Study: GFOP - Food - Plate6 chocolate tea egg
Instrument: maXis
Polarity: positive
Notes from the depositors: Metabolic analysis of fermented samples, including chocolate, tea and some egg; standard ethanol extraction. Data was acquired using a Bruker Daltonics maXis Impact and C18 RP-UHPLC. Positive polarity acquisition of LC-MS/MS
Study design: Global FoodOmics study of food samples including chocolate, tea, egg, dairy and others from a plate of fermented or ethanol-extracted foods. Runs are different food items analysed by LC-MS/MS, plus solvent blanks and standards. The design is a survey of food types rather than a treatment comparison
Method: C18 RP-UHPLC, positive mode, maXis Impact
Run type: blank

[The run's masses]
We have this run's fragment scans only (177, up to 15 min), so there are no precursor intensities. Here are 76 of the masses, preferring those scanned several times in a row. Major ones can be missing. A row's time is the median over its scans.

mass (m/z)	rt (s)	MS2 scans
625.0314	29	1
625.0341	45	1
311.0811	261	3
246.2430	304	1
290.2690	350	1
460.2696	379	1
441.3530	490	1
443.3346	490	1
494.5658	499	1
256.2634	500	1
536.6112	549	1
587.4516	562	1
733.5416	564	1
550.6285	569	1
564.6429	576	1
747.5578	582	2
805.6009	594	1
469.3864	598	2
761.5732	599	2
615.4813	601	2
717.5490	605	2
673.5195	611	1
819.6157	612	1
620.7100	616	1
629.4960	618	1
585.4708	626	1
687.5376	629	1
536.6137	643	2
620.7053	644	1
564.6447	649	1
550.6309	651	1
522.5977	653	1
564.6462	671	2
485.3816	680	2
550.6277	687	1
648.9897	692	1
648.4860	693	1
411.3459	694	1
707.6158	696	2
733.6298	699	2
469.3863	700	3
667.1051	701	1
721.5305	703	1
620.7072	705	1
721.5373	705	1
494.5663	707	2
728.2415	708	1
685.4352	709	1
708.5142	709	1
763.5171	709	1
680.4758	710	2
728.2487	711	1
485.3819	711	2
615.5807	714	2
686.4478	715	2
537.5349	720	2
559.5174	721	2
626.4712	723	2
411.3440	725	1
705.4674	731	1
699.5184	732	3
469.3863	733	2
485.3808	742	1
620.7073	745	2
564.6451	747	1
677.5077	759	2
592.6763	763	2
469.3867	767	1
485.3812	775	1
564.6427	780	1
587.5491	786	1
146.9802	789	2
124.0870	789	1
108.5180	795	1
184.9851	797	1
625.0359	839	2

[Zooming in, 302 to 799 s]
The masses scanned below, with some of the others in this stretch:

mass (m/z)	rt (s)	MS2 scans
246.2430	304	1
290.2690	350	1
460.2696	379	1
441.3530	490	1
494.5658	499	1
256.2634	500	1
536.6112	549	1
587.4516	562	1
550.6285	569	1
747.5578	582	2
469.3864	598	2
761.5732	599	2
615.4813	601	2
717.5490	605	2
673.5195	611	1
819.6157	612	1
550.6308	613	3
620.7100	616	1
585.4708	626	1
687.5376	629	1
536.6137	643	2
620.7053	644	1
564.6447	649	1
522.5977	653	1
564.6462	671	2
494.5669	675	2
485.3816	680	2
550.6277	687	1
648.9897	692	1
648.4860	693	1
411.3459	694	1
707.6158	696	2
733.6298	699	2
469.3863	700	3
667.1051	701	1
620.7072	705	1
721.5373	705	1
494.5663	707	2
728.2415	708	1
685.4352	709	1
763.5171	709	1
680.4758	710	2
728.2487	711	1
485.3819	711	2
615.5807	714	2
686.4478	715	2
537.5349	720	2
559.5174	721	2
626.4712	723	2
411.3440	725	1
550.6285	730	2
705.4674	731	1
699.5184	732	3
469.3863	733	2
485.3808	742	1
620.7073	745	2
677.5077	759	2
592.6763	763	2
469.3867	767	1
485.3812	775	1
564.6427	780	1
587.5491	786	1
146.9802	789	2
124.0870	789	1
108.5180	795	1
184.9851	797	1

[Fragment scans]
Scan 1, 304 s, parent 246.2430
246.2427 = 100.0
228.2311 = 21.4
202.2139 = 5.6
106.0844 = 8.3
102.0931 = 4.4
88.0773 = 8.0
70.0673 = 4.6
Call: The ion is C14H32NO2+. A better scan would help confirm this.

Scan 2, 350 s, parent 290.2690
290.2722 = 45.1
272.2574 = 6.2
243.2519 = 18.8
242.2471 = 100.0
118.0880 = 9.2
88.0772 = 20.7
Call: Tentative composition C16H36NO3+.
Possible structures for C16H36NO3 [M]+ (probability):
- dodecyl-hydroxy-bis(2-hydroxyethyl)azanium, CCCCCCCCCCCC[N+](O)(CCO)CCO, p=43%
- other, p=57%
Fragment ions:
- 290.2722 = precursor
- 272.2574 = C16H34NO2+
- 242.2471 = C15H32NO+

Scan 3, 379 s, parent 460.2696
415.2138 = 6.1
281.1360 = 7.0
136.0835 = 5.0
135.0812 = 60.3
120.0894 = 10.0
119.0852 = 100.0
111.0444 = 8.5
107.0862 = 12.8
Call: Low-mass fragments fit 135.0812 C9H11O+, 119.0852 C9H11+, 111.0444 C6H7O2+, 107.0862 C8H11+. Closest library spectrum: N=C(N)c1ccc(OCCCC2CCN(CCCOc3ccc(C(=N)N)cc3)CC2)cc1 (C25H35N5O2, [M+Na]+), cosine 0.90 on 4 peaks; too weak to name it.

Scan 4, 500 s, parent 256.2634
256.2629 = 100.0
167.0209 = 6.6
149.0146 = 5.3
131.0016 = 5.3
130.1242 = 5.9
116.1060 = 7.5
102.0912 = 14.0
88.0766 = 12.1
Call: Likely formula C16H33NO ([M+H]+, ion C16H34NO+).

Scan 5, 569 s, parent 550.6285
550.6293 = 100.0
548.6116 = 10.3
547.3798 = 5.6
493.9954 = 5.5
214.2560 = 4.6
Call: The ion is C38H80N+.

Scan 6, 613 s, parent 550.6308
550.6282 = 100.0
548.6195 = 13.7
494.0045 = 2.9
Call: The ion is C38H80N+. A better scan would help confirm this.

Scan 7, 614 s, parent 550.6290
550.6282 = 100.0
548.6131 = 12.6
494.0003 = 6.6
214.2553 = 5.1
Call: The ion is C38H80N+.

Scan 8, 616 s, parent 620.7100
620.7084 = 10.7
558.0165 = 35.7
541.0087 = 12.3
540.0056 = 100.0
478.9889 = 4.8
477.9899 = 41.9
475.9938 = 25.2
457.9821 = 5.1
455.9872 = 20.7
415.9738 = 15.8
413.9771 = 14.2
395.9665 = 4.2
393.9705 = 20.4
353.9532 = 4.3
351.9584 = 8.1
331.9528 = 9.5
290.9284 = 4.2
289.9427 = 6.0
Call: Reads as inorganic or metal-containing ion.

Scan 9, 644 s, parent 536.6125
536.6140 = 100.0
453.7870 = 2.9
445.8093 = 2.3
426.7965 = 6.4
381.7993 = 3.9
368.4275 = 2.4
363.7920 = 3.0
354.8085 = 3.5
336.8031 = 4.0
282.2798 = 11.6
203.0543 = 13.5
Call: Tentative composition C37H78N+.

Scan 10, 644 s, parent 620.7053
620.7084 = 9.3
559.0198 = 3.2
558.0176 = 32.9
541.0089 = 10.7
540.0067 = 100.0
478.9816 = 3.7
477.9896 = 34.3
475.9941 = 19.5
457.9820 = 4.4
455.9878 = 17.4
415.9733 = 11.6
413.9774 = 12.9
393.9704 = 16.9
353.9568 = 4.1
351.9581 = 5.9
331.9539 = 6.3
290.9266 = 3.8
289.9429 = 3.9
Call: Reads as inorganic or metal-containing ion.

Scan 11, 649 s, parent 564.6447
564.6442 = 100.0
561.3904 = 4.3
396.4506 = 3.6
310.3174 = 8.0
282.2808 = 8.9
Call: Tentative composition C39H82N+.

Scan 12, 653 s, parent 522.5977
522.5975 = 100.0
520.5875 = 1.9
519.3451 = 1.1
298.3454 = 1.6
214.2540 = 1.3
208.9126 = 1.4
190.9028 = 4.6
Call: Reads as inorganic or metal-containing ion.

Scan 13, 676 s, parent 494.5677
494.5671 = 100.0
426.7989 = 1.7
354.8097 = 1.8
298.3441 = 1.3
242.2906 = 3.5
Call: Tentative composition C34H72N+.

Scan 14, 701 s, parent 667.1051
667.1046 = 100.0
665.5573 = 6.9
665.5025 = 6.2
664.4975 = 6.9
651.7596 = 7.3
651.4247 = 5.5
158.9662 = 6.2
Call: Reads as inorganic or metal-containing ion.

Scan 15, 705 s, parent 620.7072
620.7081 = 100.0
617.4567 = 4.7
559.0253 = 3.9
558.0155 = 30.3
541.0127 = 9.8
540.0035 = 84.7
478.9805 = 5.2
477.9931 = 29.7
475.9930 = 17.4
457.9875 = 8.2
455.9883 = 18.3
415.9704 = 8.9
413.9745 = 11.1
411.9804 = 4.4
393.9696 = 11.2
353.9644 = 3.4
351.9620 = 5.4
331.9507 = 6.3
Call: Reads as inorganic or metal-containing ion.

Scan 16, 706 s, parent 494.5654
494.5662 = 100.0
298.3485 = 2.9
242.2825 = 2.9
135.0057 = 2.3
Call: The ion is C34H72N+.

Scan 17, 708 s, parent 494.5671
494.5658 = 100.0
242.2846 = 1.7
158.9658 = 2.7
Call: The ion is C34H72N+. A better scan would help confirm this.

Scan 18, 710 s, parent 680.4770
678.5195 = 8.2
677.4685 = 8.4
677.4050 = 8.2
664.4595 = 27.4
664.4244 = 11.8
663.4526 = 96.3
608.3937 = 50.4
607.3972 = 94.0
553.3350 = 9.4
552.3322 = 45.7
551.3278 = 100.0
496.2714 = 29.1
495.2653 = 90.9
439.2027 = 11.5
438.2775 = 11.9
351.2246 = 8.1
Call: Likely Tris(2,4-di-tert-butylphenyl)phosphate, CC(C)(C)c1ccc(OP(=O)(Oc2ccc(C(C)(C)C)cc2C(C)(C)C)Oc2ccc(C(C)(C)C)cc2C(C)(C)C)c(C(C)(C)C)c1 (C42H63O4P, [M+NH4]+). Likely class: Organic phosphoric acids and derivatives.
Possible structures for C42H63O4P [M+NH4]+ (probability):
- Tris(2,4-di-tert-butylphenyl)phosphate, CC(C)(C)c1ccc(OP(=O)(Oc2ccc(C(C)(C)C)cc2C(C)(C)C)Oc2ccc(C(C)(C)C)cc2C(C)(C)C)c(C(C)(C)C)c1, p=80%
- other, p=20%
Fragment ions:
- 664.4595 = C42H65O4P+•
- 663.4526 = C42H64O4P+
- 551.3278 = C34H48O4P+
- 495.2653 = C30H40O4P+
- 439.2027 = C26H32O4P+
- 438.2775 = C24H41NO4P+

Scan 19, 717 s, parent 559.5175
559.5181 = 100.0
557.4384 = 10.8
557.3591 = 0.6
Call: The ion is C34H68N2NaO2+. Another ion of the same compound would help confirm this.

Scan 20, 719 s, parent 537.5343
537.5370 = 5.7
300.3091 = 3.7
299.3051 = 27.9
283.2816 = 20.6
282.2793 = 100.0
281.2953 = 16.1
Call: [M+H]+ of C34H68N2O2; a weak lead is N-[2-(hexadecanoylamino)ethyl]hexadecanamide, CCCCCCCCCCCCCCCC(=O)NCCNC(=O)CCCCCCCCCCCCCCC or something close to it. Likely class: Fatty Acyls.
Fragment ions:
- 537.5370 = precursor
- 299.3051 = C18H39N2O+
- 282.2793 = C18H36NO+
- 281.2953 = C18H37N2+

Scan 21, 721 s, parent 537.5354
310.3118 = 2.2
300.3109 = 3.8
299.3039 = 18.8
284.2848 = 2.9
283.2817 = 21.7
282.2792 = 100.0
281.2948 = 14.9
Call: [M+H]+ of C34H68N2O2; a weak lead is N-[2-(hexadecanoylamino)ethyl]hexadecanamide, CCCCCCCCCCCCCCCC(=O)NCCNC(=O)CCCCCCCCCCCCCCC or something close to it. Likely class: Fatty Acyls. A better scan would help confirm this.
Fragment ions:
- 282.2792 = C18H36NO+
- 281.2948 = C18H37N2+

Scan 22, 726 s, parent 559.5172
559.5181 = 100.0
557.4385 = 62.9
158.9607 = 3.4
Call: Elutes with scan 20, and the two masses fit one molecule, C34H68N2O2, as [M+H]+ there and [M+Na]+ here. So this ion is probably C34H68N2NaO2+.

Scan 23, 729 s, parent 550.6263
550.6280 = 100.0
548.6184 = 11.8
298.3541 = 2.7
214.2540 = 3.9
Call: Tentative composition C38H80N+.

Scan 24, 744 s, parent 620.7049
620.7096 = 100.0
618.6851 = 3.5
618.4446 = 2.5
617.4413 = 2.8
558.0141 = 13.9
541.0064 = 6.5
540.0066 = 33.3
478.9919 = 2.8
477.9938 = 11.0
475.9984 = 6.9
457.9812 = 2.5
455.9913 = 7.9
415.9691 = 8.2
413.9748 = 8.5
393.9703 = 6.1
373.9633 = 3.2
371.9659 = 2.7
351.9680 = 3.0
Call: Reads as inorganic or metal-containing ion.

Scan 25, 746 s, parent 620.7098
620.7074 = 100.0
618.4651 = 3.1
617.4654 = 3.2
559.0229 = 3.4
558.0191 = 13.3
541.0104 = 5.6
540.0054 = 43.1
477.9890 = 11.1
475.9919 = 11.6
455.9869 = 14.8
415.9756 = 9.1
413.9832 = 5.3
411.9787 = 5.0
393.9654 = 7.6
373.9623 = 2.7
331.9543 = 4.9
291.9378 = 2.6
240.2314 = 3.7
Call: Reads as inorganic or metal-containing ion.

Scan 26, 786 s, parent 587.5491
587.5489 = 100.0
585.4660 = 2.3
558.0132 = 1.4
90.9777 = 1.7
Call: The ion is C36H72N2NaO2+. Another ion of the same compound would help confirm this.

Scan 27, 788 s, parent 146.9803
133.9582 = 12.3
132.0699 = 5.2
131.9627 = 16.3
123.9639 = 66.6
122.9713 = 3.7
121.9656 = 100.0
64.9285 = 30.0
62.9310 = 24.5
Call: Reads as inorganic or metal-containing ion.

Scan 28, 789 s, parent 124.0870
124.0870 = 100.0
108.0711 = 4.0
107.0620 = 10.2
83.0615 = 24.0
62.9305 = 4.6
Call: The ion is C6H10N3+.

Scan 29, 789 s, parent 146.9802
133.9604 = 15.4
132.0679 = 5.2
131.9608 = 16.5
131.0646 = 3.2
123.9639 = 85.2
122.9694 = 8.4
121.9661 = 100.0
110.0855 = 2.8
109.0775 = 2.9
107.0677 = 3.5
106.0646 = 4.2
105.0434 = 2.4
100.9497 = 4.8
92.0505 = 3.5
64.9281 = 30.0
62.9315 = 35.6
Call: Reads as inorganic or metal-containing ion.

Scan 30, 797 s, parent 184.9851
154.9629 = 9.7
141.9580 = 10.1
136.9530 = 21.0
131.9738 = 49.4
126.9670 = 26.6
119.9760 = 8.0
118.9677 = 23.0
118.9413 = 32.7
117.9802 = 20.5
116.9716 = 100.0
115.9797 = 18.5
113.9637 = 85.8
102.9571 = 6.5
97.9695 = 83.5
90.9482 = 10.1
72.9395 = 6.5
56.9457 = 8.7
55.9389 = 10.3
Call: Reads as inorganic or metal-containing ion.

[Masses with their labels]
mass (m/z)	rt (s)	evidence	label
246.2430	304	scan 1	probably C14H32NO2+
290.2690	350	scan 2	tentatively C16H36NO3+
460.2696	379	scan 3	no label
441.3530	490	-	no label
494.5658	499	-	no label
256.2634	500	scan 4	probably C16H33NO [M+H]+
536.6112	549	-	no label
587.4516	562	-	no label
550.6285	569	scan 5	probably C38H80N+
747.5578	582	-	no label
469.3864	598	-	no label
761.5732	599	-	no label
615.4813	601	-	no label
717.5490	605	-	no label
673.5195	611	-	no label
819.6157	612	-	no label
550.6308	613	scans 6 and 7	probably C38H80N+
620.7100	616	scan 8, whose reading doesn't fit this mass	no label
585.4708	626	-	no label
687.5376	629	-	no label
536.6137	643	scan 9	tentatively C37H78N+
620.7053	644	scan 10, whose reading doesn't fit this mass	no label
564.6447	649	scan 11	tentatively C39H82N+
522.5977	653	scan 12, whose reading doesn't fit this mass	no label
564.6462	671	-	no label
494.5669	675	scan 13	tentatively C34H72N+
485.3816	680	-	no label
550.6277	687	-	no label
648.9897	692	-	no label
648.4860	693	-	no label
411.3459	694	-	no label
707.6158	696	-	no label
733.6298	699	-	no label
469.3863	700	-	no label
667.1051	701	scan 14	probably an inorganic or metal-containing ion
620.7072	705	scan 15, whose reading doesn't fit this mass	no label
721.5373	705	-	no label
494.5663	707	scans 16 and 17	probably C34H72N+
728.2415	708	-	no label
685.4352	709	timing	probably [M+Na]+ of the molecule that gives 680.4758 (likely Tris(2,4-di-tert-butylphenyl)phosphate), usually a lab contaminant
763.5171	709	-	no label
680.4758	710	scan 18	likely Tris(2,4-di-tert-butylphenyl)phosphate, C42H63O4P [M+NH4]+, usually a lab contaminant
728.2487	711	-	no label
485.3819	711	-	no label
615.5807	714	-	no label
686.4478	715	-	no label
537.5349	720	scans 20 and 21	tentatively N-[2-(hexadecanoylamino)ethyl]hexadecanamide or an isomer, C34H68N2O2 [M+H]+, usually a lab contaminant
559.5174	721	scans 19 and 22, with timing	probably [M+Na]+ of the molecule that gives 537.5349 (tentatively N-[2-(hexadecanoylamino)ethyl]hexadecanamide or an isomer), usually a lab contaminant
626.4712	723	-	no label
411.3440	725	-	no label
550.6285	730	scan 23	tentatively C38H80N+
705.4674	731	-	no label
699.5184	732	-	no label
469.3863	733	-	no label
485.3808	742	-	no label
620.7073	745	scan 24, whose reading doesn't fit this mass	no label
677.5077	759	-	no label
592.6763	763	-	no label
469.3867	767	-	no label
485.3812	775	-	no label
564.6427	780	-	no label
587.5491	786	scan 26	probably C36H72N2NaO2+
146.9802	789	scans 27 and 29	probably an inorganic or metal-containing ion
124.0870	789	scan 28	probably C6H10N3+
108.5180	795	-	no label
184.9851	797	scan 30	probably an inorganic or metal-containing ion

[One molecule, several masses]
- At 710 s, 2 masses probably come from one molecule, likely Tris(2,4-di-tert-butylphenyl)phosphate (C42H63O4P), usually a lab contaminant: 680.4758 [M+NH4]+ and 685.4352 [M+Na]+.
- At 720 s, 2 masses probably come from one molecule, tentatively N-[2-(hexadecanoylamino)ethyl]hexadecanamide or an isomer (C34H68N2O2), usually a lab contaminant: 537.5349 [M+H]+ and 559.5174 [M+Na]+.